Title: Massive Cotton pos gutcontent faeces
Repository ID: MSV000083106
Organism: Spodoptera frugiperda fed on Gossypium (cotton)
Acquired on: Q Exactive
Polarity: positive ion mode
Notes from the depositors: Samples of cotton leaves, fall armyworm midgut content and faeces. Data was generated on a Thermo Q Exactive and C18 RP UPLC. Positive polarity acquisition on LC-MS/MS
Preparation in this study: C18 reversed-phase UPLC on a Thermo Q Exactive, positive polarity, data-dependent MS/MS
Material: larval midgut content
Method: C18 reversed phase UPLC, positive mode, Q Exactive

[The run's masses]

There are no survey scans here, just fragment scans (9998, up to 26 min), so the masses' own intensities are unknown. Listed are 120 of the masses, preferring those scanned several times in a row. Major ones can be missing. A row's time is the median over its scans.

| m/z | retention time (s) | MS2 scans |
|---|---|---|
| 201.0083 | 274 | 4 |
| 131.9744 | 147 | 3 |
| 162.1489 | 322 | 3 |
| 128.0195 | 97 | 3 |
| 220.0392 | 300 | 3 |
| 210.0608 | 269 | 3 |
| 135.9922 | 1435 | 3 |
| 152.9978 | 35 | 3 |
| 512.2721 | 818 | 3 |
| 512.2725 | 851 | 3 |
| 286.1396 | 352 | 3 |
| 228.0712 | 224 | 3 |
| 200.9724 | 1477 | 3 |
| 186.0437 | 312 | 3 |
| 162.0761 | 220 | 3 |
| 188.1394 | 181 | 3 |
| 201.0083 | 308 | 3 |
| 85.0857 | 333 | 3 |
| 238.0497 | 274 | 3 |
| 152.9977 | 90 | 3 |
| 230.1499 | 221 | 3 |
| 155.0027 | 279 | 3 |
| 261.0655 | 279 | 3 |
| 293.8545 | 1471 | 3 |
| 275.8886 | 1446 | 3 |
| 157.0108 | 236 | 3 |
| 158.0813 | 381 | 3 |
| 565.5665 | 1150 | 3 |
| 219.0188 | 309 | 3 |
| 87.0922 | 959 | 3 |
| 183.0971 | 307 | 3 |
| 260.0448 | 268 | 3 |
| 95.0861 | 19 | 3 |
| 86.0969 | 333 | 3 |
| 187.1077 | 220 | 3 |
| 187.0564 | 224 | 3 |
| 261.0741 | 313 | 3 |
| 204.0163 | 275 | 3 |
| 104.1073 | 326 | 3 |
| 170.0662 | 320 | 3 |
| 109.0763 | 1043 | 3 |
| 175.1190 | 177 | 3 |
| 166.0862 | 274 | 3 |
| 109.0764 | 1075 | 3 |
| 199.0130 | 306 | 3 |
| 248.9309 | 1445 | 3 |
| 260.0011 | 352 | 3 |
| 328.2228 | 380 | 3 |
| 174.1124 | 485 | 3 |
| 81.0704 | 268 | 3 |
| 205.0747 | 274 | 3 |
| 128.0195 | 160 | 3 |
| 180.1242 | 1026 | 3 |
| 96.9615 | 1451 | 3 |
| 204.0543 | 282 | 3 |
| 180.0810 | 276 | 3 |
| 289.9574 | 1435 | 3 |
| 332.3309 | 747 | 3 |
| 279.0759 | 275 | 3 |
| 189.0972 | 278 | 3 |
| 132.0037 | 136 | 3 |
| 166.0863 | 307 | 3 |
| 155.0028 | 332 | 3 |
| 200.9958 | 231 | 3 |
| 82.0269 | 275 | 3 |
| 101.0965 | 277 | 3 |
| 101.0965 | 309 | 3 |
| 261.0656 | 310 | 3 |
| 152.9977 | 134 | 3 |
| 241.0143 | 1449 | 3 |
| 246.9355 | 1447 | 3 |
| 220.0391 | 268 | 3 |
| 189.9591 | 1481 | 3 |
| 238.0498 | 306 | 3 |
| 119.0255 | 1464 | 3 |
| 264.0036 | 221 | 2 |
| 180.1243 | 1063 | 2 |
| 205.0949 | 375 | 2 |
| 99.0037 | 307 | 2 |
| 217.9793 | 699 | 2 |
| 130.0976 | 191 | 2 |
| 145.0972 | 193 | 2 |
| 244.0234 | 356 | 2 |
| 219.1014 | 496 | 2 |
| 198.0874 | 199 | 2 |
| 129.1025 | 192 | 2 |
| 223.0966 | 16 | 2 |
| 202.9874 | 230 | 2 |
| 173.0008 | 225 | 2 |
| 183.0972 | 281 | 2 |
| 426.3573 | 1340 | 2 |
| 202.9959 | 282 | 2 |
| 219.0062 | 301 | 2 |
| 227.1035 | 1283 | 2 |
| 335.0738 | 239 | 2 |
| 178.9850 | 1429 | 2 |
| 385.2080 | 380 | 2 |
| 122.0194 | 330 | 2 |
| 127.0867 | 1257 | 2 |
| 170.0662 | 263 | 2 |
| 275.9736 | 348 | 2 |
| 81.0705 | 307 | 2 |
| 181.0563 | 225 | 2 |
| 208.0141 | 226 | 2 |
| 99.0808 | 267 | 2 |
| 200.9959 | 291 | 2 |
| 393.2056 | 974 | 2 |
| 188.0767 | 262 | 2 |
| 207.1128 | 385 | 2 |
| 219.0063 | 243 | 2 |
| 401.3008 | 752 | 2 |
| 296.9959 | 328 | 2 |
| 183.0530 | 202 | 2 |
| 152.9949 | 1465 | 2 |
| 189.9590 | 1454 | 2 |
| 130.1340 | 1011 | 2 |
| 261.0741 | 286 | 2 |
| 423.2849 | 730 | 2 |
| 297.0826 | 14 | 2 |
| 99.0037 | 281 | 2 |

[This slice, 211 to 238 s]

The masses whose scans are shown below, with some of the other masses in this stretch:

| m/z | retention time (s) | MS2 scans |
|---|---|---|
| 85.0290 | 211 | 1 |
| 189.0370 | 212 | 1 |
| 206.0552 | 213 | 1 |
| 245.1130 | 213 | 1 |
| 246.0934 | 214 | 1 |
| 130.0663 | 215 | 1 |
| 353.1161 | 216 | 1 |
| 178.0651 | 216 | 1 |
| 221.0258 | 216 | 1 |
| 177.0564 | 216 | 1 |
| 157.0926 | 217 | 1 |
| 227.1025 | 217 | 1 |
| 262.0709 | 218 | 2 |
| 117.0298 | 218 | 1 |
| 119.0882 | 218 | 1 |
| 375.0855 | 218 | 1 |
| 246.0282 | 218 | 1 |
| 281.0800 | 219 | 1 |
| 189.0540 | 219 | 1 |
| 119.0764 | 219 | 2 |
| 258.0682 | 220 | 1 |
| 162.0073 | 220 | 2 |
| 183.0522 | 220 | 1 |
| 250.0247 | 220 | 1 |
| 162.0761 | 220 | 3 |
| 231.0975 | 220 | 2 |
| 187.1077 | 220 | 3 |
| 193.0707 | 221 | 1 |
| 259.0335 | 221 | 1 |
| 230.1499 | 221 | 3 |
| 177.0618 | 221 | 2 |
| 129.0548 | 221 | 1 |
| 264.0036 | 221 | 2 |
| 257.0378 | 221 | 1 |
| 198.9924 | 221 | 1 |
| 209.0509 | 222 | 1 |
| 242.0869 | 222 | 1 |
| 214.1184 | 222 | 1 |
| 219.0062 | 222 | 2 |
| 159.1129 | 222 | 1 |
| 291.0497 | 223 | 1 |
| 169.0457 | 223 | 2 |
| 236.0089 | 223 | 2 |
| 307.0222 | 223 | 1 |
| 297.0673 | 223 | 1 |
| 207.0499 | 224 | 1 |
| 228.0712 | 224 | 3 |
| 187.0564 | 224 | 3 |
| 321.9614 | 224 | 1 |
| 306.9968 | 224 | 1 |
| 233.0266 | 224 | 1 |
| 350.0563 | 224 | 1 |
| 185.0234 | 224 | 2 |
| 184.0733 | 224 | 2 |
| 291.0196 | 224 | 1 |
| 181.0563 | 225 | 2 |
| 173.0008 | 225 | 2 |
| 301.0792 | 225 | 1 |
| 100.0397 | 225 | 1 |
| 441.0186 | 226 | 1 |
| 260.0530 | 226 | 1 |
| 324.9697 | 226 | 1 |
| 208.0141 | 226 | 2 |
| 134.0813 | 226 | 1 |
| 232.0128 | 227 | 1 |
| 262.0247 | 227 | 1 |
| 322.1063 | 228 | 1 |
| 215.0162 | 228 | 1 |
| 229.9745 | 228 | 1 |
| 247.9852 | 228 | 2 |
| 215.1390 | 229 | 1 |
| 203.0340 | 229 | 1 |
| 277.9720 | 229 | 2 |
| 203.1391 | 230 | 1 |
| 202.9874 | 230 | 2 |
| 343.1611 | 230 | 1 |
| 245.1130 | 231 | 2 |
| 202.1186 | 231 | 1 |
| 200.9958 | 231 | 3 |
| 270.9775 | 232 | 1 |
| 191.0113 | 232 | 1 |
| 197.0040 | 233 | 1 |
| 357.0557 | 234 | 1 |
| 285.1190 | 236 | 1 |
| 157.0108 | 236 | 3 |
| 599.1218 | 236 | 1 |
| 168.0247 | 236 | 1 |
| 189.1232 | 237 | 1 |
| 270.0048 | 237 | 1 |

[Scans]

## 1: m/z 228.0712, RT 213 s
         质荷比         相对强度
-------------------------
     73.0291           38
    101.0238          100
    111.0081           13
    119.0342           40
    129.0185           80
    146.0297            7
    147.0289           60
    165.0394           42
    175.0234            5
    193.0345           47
Likely formula C6H10O8 ([M+NH4]+, ion C6H14NO8+).
Fragment ions: m/z 193.0345 C6H9O7+ loss of H2O + NH3; m/z 175.0234 C6H7O6+ loss of 2 H2O + NH3; m/z 165.0394 C5H9O6+ loss of CH5NO2; m/z 147.0289 C5H7O5+; m/z 129.0185 C5H5O4+; m/z 119.0342 C4H7O4+; m/z 111.0081 C5H3O3+; m/z 101.0238 C4H5O3+; m/z 73.0291 C3H5O2+
Ranked candidates for C6H10O8 [M+NH4]+: 0.14 5-formyloxy-2,3,4,5-tetrahydroxypentanoic acid, O=COC(O)C(O)C(O)C(O)C(=O)O; 0.05 Mucic acid, O=C(O)C(O)C(O)C(O)C(O)C(=O)O; 0.81 other

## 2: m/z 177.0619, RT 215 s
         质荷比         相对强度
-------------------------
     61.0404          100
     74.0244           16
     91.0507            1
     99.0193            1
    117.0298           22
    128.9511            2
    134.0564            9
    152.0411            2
Allantoic acid, C4H8N4O4, [M+H]+, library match (level 2). SMILES N=C(O)NC(NC(=N)O)C(=O)O.
Fragment ions: m/z 134.0564 C3H8N3O3+ loss of HNCO; m/z 117.0298 C3H5N2O3+ loss of CH4N2O; m/z 99.0193 C3H3N2O2+ loss of CH6N2O2; m/z 91.0507 C2H7N2O2+ loss of C2H2N2O2; m/z 74.0244 C2H4NO2+

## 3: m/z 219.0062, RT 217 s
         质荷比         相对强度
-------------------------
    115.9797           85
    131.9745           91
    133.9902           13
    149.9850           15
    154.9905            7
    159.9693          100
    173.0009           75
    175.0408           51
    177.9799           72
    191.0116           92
Reads as inorganic or metal-containing ion.

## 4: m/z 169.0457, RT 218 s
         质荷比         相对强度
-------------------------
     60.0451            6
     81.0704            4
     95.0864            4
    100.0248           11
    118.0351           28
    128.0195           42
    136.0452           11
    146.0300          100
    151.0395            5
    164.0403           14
Reads as magnesium adduct ion (MgC5H9N2O3+).

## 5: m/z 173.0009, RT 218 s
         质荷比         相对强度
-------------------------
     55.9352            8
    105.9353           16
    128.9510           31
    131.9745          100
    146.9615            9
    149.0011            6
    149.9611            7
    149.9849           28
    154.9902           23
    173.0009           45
Reads as inorganic or metal-containing ion.

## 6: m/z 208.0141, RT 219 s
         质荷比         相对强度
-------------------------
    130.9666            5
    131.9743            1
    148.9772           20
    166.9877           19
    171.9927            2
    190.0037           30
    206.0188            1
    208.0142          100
Reads as inorganic or metal-containing ion.

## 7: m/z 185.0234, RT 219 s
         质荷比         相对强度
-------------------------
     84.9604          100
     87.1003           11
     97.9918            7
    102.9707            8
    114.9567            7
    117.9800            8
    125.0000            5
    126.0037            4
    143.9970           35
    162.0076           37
Reads as calcium adduct ion (CaC5H9N2O3+).

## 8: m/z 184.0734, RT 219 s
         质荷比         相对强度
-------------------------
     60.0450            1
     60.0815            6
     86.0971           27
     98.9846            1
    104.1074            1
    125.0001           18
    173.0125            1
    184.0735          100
Composition C5H15NO4P+; not identified further.
Fragment ions: m/z 184.0735 precursor; m/z 125.0001 C2H6O4P+ loss of C3H9N; m/z 86.0971 C5H12N+ loss of H3PO4; m/z 60.0815 C3H10N+

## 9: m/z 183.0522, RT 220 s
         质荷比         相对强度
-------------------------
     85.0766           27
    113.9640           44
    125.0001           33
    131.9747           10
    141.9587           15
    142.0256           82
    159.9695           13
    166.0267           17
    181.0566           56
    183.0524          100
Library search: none. Formula: undetermined. Precursor loses NH3 to 166.0267, H3PO4 to 85.0766. By mass alone: 85.0766 C4H9N2+.

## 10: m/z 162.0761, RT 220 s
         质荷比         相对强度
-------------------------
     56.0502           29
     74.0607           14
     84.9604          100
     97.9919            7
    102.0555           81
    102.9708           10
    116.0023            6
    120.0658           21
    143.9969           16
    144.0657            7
Likely formula C6H11NO4 ([M+H]+, ion C6H12NO4+). Likely class: Carboxylic acids and derivatives.
Fragment ions: m/z 144.0657 C6H10NO3+ loss of H2O; m/z 120.0658 C4H10NO3+ loss of C2H2O; m/z 102.0555 C4H8NO2+ loss of C2H4O2; m/z 74.0607 C3H8NO+ loss of C3H4O3; m/z 56.0502 C3H6N+
Ranked candidates for C6H11NO4 [M+H]+: 0.15 N-acetyl-threonine, CC(=O)NC(C(=O)O)C(C)O; 0.05 O-acetyl-threonine, CC(=O)OC(C)C(N)C(=O)O; 0.80 other

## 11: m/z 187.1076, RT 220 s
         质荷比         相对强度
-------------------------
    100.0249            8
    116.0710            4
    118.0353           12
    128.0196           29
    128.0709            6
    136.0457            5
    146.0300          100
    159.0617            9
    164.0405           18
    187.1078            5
Composition C8H15N2O3+; not identified further. A better scan would help confirm this. Some main peaks are unassigned, so the spectrum may be mixed.

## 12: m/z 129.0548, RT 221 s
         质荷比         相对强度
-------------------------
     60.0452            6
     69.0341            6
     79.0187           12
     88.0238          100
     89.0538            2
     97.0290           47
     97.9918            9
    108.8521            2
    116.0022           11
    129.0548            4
Composition C6H9O3+; not identified further. Possibly formed in the source. Some main peaks are unassigned, so the spectrum may be mixed.

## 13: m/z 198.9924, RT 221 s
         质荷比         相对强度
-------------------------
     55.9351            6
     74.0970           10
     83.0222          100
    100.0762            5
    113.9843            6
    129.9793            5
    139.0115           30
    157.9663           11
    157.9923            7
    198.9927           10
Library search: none. Formula: undetermined.

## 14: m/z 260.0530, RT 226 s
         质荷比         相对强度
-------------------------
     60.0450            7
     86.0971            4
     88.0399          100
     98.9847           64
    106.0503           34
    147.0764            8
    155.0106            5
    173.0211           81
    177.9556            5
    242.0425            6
[M+H]+ of C6H14NO8P; best candidate, uncertain: glycero-3-phosphoserine, NC(COP(=O)(O)OCC(O)CO)C(=O)O. Likely class: Glycerophospholipids.
Fragment ions: m/z 242.0425 C6H13NO7P+ loss of H2O; m/z 173.0211 C3H10O6P+ loss of C3H5NO2; m/z 155.0106 C3H8O5P+; m/z 106.0503 C3H8NO3+; m/z 98.9847 H4O4P+; m/z 88.0399 C3H6NO2+; m/z 86.0971 C5H12N+; m/z 60.0450 C2H6NO+
Ranked candidates for C6H14NO8P [M+H]+: 0.65 glycero-3-phosphoserine, NC(COP(=O)(O)OCC(O)CO)C(=O)O; 0.05 NC(COP(=O)(O)OC(CO)CO)C(=O)O; 0.30 other

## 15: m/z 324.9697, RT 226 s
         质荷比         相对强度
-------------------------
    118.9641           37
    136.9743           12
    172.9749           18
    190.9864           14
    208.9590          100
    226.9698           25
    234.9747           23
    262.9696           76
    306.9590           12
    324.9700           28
Reads as inorganic or metal-containing ion.

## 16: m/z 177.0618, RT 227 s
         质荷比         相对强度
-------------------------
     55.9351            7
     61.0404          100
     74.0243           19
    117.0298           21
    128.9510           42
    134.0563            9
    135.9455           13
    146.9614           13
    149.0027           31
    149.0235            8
[M+H]+ of C4H8N4O4; best candidate, uncertain: Allantoic acid, NC(=O)NC(NC(N)=O)C(=O)O.
Fragment ions: m/z 134.0563 C3H8N3O3+ loss of HNCO; m/z 117.0298 C3H5N2O3+ loss of CH4N2O; m/z 74.0243 C2H4NO2+
Ranked candidates for C4H8N4O4 [M+H]+: 0.55 Allantoic acid, NC(=O)NC(NC(N)=O)C(=O)O; 0.45 other

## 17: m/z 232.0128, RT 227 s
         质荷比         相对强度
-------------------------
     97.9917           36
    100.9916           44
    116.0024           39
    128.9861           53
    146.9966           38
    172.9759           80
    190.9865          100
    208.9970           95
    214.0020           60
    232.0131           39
Reads as calcium adduct ion (CaC6H10NO6+).

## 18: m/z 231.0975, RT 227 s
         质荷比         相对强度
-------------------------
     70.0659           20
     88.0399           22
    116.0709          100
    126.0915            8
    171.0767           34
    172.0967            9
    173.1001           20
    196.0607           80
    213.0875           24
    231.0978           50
Tentatively Aspartyl-proline, NC(CC(=O)O)C(=O)N1CCCC1C(=O)O or a related isomer (C9H14N2O5, [M+H]+). Likely class: Carboxylic acids and derivatives.
Fragment ions: m/z 231.0978 precursor; m/z 213.0875 C9H13N2O4+ loss of H2O; m/z 196.0607 C9H10NO4+ loss of H2O + NH3; m/z 172.0967 C8H14NO3+ loss of CHNO2; m/z 171.0767 C7H11N2O3+ loss of C2H4O2; m/z 126.0915 C7H12NO+; m/z 116.0709 C5H10NO2+; m/z 88.0399 C3H6NO2+; m/z 70.0659 C4H8N+

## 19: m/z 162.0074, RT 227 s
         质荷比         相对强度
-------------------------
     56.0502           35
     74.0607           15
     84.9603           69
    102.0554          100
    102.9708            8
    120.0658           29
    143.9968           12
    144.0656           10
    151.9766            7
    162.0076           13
Reads as calcium adduct ion (CaC3H8NO4+).

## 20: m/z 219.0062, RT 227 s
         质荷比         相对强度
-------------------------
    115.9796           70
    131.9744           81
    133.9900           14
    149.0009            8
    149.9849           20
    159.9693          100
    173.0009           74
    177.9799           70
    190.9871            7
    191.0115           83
Reads as inorganic or metal-containing ion.

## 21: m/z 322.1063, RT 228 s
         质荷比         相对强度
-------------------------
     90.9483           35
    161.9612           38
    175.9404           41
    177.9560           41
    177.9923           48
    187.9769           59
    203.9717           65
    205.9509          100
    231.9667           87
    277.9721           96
Reads as iron adduct ion (FeC12H26O6+).

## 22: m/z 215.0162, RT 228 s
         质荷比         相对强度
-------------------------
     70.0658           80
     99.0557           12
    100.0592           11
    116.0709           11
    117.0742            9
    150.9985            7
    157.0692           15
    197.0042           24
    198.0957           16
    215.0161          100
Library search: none. Formula: undetermined.

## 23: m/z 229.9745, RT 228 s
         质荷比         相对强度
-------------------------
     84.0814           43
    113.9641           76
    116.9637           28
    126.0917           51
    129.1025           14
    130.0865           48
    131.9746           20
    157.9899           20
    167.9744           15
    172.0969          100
Reads as iron adduct ion (FeC6H8NO5+).

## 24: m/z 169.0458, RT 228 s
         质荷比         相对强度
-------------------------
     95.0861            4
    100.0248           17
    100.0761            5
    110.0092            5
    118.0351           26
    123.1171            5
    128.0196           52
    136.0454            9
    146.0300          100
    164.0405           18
Reads as magnesium adduct ion (MgC5H9N2O3+).

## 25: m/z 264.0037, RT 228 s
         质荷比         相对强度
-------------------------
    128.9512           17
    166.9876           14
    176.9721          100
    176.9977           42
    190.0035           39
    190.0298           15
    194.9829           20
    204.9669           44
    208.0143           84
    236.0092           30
Reads as inorganic or metal-containing ion.

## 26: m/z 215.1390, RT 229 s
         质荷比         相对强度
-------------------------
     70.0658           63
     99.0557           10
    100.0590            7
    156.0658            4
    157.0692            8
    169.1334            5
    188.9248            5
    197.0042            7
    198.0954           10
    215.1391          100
Likely formula C10H18N2O3 ([M+H]+, ion C10H19N2O3+). Likely class: Carboxylic acids and derivatives.
Fragment ions: m/z 215.1391 precursor; m/z 169.1334 C9H17N2O+ loss of CH2O2; m/z 156.0658 C7H10NO3+ loss of C3H9N; m/z 99.0557 C4H7N2O+; m/z 70.0658 C4H8N+

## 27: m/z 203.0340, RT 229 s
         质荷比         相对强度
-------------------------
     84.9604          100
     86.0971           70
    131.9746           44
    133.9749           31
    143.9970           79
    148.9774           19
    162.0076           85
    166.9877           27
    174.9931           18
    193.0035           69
Reads as calcium adduct ion (CaC6H10N3ONa+).

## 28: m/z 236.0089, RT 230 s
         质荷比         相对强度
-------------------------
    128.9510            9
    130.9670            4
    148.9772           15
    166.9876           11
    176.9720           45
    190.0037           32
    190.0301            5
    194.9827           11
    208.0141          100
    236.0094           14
Reads as inorganic or metal-containing ion.

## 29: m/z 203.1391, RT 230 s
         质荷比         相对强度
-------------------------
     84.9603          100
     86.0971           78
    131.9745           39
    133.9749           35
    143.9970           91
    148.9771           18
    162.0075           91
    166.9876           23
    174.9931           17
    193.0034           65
Best ion formula, uncertain: C9H19N2O3+. This spectrum alone may not be enough to confirm it. Some main peaks are unassigned, so the spectrum may be mixed.

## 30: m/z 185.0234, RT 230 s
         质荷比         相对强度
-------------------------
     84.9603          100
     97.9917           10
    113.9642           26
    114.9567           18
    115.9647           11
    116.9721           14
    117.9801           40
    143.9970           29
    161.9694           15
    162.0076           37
Reads as inorganic or metal-containing ion.

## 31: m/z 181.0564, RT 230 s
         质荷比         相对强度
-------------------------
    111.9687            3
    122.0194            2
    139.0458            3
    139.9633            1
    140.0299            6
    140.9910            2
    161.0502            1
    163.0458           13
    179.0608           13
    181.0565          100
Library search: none. Formula: undetermined. Precursor loses H2O to 163.0458, HF to 161.0502, C2H2O to 139.0458.

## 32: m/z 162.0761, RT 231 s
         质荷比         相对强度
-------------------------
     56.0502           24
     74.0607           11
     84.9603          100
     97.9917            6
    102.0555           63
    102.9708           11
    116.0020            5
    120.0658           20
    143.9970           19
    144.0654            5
Likely formula C6H11NO4 ([M+H]+, ion C6H12NO4+).

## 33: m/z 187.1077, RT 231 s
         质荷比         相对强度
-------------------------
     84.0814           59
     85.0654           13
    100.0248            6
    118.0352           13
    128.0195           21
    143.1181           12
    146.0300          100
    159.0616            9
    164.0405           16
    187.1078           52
Best ion formula, uncertain: C8H15N2O3+. This spectrum alone may not be enough to confirm it. Some main peaks are unassigned, so the spectrum may be mixed.

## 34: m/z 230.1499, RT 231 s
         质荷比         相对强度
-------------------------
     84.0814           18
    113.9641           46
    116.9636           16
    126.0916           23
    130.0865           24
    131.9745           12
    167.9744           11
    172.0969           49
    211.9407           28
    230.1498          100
Likely formula C10H19N3O3 ([M+H]+, ion C10H20N3O3+).

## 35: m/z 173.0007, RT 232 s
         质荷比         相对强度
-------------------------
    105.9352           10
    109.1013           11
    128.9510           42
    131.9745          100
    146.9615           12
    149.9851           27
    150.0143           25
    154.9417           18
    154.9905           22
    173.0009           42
Reads as inorganic or metal-containing ion.

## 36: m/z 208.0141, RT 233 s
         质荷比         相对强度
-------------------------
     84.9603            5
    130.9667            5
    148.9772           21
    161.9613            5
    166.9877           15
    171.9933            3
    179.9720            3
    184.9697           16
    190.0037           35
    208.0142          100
Reads as inorganic or metal-containing ion.

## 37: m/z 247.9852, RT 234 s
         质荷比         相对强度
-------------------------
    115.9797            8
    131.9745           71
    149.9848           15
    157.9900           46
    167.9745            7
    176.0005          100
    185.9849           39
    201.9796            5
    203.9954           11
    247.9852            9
Reads as iron adduct ion (FeC6H10NO6+).

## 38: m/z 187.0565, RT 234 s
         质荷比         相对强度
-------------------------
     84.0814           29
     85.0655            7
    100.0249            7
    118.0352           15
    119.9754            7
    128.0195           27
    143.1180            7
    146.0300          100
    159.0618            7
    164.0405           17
Reads as magnesium adduct ion (MgC5H11N2O4+). A better scan would help confirm this.

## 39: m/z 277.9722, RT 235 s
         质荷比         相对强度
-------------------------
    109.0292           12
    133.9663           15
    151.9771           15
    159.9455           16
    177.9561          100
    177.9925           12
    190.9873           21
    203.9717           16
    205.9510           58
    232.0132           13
Reads as inorganic or metal-containing ion.

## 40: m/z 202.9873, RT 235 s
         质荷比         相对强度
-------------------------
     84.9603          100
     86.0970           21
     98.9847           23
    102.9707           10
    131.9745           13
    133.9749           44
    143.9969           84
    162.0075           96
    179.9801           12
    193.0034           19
Reads as calcium adduct ion (CaC6H3N4O2+).

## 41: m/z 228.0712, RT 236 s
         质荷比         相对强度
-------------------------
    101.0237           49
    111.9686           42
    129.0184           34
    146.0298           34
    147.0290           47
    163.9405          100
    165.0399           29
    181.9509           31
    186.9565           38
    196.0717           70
Composition C6H14NO8+; not identified further. A better scan would help confirm this.

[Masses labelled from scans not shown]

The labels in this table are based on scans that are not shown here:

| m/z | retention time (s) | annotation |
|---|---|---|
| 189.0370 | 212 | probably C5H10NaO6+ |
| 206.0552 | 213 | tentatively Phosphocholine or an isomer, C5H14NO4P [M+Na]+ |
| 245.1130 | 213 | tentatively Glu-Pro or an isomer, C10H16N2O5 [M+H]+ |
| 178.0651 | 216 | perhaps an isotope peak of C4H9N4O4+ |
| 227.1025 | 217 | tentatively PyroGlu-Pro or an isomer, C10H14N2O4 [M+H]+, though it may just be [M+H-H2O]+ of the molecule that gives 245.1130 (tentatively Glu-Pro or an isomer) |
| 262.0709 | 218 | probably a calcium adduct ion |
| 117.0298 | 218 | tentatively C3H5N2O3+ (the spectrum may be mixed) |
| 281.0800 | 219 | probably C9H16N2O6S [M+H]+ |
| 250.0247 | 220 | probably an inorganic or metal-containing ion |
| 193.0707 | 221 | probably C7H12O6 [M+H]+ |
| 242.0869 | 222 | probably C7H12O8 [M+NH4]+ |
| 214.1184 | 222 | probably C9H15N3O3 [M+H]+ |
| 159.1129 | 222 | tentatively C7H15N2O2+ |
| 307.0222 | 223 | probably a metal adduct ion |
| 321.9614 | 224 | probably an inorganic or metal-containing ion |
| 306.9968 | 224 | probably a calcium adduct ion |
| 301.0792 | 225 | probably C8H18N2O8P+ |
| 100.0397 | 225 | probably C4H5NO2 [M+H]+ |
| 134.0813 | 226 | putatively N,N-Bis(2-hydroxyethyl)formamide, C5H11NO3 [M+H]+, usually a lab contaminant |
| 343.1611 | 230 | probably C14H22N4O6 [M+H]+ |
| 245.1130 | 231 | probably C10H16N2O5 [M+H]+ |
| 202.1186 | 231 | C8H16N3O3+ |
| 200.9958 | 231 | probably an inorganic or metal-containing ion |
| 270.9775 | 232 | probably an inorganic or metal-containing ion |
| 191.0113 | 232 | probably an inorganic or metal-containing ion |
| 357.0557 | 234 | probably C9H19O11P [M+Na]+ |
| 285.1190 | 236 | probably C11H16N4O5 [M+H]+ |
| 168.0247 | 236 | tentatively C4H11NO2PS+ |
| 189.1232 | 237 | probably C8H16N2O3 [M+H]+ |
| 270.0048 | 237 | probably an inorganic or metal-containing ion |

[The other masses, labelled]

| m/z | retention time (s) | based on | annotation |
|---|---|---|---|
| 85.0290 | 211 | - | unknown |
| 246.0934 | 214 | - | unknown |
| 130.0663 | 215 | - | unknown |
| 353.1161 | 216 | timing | probably [2M+H]+ of the molecule that gives 177.0618 (putatively Allantoic acid) |
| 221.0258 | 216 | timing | probably [M+2Na-H]+ of the molecule that gives 177.0618 (putatively Allantoic acid) |
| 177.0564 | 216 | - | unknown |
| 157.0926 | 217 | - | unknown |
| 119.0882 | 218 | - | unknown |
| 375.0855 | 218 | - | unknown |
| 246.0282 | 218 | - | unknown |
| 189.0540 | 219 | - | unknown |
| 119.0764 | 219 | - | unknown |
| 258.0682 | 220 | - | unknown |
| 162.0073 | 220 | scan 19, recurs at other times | probably a calcium adduct ion (perhaps background, or a peak's tail) |
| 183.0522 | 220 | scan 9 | unknown |
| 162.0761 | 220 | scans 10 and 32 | probably C6H11NO4 [M+H]+ |
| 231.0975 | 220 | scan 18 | tentatively Aspartyl-proline or an isomer, C9H14N2O5 [M+H]+ |
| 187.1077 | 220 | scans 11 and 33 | probably C8H15N2O3+ (the spectrum may be mixed) |
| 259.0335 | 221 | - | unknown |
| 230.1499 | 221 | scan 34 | probably C10H19N3O3 [M+H]+ |
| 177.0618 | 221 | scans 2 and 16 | putatively Allantoic acid, C4H8N4O4 [M+H]+ |
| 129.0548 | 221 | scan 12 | probably C6H9O3+ (the spectrum may be mixed) |
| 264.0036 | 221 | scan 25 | probably an inorganic or metal-containing ion |
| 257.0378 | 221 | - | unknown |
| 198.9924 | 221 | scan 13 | unknown |
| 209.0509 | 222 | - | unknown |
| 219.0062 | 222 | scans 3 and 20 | probably an inorganic or metal-containing ion |
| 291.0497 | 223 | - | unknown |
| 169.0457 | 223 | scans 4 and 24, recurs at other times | probably a magnesium adduct ion (perhaps background, or a peak's tail) |
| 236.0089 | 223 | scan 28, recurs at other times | probably an inorganic or metal-containing ion (perhaps background, or a peak's tail) |
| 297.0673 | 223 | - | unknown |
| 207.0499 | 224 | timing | probably [M+H-H2O]+ of the molecule that gives 242.0869 (C7H12O8) |
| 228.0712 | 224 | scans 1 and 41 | probably C6H10O8 [M+NH4]+ |
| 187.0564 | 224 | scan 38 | probably a magnesium adduct ion |
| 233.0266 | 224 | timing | probably [M+Na]+ of the molecule that gives 228.0712 (C6H10O8) |
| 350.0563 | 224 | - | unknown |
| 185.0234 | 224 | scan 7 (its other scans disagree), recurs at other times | probably a calcium adduct ion (perhaps background, or a peak's tail) |
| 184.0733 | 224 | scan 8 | C5H15NO4P+ |
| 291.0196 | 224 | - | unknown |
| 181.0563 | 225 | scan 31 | unknown |
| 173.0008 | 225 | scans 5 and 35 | probably an inorganic or metal-containing ion |
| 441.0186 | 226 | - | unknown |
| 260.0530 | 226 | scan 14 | tentatively glycero-3-phosphoserine, C6H14NO8P [M+H]+ |
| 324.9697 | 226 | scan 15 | probably an inorganic or metal-containing ion |
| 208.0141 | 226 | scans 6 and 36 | probably an inorganic or metal-containing ion |
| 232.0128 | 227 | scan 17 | probably a calcium adduct ion |
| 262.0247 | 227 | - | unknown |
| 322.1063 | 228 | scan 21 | probably an iron adduct ion |
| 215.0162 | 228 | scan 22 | unknown |
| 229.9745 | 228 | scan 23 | probably an iron adduct ion |
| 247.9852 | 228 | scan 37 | probably an iron adduct ion |
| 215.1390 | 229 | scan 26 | probably C10H18N2O3 [M+H]+ |
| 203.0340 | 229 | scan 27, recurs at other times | probably a calcium adduct ion (perhaps background, or a peak's tail) |
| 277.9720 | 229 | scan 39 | probably an inorganic or metal-containing ion |
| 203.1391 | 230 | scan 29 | tentatively C9H19N2O3+ (the spectrum may be mixed) |
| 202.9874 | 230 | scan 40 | probably a calcium adduct ion |
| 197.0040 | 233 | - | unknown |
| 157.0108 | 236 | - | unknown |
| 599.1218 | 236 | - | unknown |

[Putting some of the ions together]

- At 221 s, 3 masses probably come from one molecule, putatively Allantoic acid (C4H8N4O4): 177.0618 [M+H]+, 221.0258 [M+2Na-H]+ and 353.1161 [2M+H]+.
- At 222 s, 2 masses probably come from one molecule, C7H12O8: 242.0869 [M+NH4]+ and 207.0499 [M+H-H2O]+.
- At 224 s, 2 masses probably come from one molecule, C6H10O8: 228.0712 [M+NH4]+ and 233.0266 [M+Na]+.